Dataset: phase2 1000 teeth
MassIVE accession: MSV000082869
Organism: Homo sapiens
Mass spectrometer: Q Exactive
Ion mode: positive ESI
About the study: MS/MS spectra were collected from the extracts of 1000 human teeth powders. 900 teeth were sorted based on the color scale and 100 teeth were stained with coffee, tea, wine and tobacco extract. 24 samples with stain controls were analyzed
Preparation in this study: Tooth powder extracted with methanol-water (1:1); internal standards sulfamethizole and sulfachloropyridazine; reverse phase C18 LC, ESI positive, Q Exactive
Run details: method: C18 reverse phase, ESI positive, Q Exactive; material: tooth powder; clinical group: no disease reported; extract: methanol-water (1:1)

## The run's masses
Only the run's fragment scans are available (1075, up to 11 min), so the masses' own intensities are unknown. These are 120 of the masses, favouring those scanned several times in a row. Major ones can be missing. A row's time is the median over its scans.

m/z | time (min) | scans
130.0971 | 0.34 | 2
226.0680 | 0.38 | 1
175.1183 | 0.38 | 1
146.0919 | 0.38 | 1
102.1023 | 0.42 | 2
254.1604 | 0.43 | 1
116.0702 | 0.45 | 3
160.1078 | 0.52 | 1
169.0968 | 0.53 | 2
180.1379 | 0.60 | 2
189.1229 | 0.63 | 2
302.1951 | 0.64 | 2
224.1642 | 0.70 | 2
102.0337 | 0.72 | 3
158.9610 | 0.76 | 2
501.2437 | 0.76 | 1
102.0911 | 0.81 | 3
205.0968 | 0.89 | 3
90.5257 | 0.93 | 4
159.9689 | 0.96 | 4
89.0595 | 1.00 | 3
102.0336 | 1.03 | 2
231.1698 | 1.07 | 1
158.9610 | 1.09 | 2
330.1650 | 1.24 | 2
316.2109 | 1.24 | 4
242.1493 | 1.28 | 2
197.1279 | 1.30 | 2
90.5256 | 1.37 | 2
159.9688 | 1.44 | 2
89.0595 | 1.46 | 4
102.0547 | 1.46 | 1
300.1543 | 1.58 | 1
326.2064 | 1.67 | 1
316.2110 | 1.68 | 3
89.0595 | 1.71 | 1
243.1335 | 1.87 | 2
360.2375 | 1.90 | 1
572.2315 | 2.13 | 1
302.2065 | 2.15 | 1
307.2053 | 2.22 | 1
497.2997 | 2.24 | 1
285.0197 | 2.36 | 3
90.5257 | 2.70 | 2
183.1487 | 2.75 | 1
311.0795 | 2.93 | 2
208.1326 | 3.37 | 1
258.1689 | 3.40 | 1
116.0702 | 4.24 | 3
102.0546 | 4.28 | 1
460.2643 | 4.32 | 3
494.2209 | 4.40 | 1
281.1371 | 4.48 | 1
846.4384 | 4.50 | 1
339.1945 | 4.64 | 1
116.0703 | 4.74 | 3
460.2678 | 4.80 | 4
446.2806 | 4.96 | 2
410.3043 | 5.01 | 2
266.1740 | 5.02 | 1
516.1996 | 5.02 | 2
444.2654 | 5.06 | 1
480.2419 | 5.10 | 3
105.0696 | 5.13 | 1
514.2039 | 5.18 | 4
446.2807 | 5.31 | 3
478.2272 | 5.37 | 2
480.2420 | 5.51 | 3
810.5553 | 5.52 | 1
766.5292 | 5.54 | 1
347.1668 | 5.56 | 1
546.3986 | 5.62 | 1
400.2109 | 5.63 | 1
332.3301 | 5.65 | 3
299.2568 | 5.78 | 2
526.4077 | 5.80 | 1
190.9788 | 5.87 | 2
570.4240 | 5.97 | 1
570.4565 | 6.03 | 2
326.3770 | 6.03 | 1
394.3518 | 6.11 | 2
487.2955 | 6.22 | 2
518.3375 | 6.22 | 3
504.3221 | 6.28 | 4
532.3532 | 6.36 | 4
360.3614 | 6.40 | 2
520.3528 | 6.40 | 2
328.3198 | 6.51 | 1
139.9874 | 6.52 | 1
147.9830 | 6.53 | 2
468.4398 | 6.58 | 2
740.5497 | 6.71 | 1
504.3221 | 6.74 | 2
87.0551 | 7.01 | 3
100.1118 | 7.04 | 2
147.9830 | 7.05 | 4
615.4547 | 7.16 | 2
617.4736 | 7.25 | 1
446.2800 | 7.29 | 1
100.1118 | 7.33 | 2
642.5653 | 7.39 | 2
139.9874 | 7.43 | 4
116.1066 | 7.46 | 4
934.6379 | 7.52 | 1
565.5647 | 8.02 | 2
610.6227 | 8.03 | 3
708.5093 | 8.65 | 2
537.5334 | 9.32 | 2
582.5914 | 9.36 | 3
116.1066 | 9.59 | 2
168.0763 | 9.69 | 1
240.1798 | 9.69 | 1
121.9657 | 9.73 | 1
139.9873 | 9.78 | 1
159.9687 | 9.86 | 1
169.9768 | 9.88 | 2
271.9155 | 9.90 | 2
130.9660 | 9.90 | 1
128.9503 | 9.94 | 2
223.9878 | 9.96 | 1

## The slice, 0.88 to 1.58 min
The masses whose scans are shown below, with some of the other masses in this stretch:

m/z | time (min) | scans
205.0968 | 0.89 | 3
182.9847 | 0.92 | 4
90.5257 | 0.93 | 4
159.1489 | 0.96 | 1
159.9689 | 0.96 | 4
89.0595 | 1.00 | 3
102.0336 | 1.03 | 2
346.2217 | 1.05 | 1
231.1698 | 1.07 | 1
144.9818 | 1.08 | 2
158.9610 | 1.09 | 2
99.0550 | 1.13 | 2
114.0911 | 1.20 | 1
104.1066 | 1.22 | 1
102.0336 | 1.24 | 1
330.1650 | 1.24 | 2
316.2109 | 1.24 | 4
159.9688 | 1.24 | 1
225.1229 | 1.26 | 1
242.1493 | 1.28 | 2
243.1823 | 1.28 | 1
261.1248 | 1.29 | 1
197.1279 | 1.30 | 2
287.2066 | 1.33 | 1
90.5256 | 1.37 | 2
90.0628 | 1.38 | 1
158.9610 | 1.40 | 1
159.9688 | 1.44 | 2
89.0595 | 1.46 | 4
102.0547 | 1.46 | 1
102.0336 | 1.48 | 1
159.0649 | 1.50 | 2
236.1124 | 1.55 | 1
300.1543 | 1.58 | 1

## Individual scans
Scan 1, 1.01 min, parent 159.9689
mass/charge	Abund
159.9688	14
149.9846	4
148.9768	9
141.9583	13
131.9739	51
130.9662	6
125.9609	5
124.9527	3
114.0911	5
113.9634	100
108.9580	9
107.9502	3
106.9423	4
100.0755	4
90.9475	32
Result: Likely inorganic or metal-containing ion.

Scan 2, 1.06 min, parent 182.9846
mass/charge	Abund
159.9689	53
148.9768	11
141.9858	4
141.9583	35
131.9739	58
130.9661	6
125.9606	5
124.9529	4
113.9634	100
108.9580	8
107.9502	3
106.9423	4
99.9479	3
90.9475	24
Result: Likely iron adduct ion: FeC5H7N2O2+.

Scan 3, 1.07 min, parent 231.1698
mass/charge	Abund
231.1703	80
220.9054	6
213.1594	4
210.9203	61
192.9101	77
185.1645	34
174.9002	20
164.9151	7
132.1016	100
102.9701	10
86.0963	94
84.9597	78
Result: Composition C11H23N2O3+; not identified further. A better scan would help confirm this.

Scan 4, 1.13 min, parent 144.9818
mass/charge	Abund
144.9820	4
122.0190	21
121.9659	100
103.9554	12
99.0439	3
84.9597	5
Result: Likely inorganic or metal-containing ion.

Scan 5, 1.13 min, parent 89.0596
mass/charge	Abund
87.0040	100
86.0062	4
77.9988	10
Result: Tentative composition C4H9O2+. A better scan would help confirm this. Some main peaks are unassigned, so the spectrum may be mixed.

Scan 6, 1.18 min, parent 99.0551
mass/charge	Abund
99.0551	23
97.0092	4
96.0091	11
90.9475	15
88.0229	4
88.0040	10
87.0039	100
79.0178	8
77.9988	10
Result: Composition C4H7N2O+; not identified further. A better scan would help confirm this. Some main peaks are unassigned, so the spectrum may be mixed.

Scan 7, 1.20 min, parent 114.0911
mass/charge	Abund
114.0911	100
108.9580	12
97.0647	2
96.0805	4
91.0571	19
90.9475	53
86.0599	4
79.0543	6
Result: Composition C6H12NO+; not identified further.

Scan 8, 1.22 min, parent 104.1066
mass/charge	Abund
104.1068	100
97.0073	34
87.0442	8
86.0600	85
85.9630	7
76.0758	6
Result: Tentative composition C5H14NO+.

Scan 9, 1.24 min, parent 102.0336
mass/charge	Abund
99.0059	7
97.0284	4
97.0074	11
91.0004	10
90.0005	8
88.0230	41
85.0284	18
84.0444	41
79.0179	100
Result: No annotation.

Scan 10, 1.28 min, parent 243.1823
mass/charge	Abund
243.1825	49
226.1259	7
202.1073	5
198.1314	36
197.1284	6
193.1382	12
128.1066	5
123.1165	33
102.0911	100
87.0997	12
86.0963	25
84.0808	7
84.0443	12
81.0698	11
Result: Unassigned.

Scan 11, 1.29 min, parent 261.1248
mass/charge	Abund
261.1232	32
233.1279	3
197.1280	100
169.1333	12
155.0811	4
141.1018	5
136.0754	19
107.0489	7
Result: C14H17N2O3+; most likely C14H16N2O3 as [M+H]+. No structure assigned.

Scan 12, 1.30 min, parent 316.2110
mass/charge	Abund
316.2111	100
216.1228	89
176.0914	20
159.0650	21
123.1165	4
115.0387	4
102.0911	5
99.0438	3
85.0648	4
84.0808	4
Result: Tentatively COC(=O)CCC(=O)OCCN1C(C)(C)CC(O)CC1(C)C (C16H29NO5, [M+H]+).
Assigned peaks: 316.2111 C16H30NO5+ (precursor) | 216.1228 C10H18NO4+ | 176.0914 C7H14NO4+ | 159.0650 C7H11O4+ | 123.1165 C9H15+ | 115.0387 C5H7O3+ | 102.0911 C5H12NO+ | 85.0648 C5H9O+ | 84.0808 C5H10N+
Possible structures for C16H29NO5 [M+H]+ (probability): 66% COC(=O)CCC(=O)OCCN1C(C)(C)CC(O)CC1(C)C | 6% C=C(CC(=O)OC)OOCCN1C(C)(C)CC(O)CC1(C)C | 3% COC(=O)CCC(=O)OCCN1C(C)(C)CCC(O)C1(C)C | 25% other

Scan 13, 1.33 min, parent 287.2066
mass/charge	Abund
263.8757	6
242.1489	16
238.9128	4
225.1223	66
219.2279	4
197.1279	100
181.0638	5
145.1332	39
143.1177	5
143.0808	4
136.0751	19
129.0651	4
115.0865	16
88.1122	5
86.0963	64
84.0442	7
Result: Mass differences fit C2H7N to 242.1489. Formula candidates: C13H27N4O3+, score 0.57. The first would be C13H26N4O3 as [M+H]+. If C13H27N4O3+: peaks explained: 242.1489 C11H20N3O3+, 197.1279 C10H17N2O2+, 145.1332 C7H17N2O+, 143.1177 C7H15N2O+, 143.0808 C6H11N2O2+, 136.0751 C8H10NO+, 115.0865 C5H11N2O+, 88.1122 C5H14N+, 86.0963 C5H12N+, 84.0442 C4H6NO+.

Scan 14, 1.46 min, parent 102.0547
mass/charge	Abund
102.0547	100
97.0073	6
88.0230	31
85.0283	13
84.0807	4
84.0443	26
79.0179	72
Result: C4H8NO2+; most likely C4H7NO2 as [M+H]+. No structure assigned.

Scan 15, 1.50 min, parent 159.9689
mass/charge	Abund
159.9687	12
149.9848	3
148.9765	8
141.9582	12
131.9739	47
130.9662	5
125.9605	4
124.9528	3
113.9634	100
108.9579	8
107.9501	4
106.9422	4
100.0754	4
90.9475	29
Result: Likely inorganic or metal-containing ion.

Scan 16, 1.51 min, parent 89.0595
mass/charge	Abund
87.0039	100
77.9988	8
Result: Tentative composition C4H9O2+. A better scan would help confirm this. Some main peaks are unassigned, so the spectrum may be mixed.

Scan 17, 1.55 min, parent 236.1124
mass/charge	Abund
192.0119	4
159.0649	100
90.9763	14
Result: [M+NH4]+ of C9H14O6; probably triacetin, CC(=O)OCC(COC(C)=O)OC(C)=O or a near isomer.
Assigned peaks: 159.0649 C7H11O4+
Possible structures for C9H14O6 [M+NH4]+ (probability): 44% triacetin, CC(=O)OCC(COC(C)=O)OC(C)=O | 56% other

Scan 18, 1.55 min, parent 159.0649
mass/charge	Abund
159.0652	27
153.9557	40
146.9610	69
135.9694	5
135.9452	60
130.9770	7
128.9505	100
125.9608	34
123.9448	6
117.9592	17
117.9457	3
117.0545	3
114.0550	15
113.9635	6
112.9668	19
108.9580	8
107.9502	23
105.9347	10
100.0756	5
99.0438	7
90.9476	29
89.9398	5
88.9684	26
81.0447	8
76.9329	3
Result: Composition C7H11O4+; not identified further. Possibly formed in the source. Some main peaks are unassigned, so the spectrum may be mixed.

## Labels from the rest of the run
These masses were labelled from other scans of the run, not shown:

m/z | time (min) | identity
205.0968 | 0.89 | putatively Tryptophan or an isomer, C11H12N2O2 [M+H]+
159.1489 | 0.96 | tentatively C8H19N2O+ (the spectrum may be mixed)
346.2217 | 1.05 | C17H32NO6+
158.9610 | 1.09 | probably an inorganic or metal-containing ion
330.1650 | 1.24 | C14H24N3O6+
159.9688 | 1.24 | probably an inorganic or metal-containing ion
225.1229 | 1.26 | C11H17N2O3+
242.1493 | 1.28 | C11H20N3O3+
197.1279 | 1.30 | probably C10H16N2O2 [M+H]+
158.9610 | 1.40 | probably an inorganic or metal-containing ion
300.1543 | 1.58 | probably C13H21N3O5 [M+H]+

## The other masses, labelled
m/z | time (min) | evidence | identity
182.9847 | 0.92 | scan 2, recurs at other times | probably an iron adduct ion (perhaps background, or a peak's tail)
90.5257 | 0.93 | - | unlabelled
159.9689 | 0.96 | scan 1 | probably an inorganic or metal-containing ion
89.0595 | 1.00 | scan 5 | tentatively C4H9O2+ (the spectrum may be mixed)
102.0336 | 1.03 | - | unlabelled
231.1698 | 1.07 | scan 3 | probably C11H23N2O3+
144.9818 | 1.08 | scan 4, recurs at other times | probably an inorganic or metal-containing ion (perhaps background, or a peak's tail)
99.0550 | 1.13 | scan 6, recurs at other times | probably C4H7N2O+ (the spectrum may be mixed) (perhaps background, or a peak's tail)
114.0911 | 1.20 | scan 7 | probably C6H12NO+
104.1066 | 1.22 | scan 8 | tentatively C5H14NO+
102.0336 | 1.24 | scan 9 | unlabelled
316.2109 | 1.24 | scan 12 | tentatively COC(=O)CCC(=O)OCCN1C(C)(C)CC(O)CC1(C)C, C16H29NO5 [M+H]+, usually a lab contaminant
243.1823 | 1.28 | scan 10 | unlabelled
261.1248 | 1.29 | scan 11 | probably C14H16N2O3 [M+H]+
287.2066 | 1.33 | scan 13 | unlabelled
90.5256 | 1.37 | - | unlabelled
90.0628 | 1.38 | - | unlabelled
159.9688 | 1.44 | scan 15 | probably an inorganic or metal-containing ion
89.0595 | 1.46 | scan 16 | tentatively C4H9O2+ (the spectrum may be mixed)
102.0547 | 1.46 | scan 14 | probably C4H7NO2 [M+H]+
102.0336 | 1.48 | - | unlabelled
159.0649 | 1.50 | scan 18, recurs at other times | probably C7H11O4+ (the spectrum may be mixed) (perhaps background, or a peak's tail)
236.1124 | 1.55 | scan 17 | likely triacetin or an isomer, C9H14O6 [M+NH4]+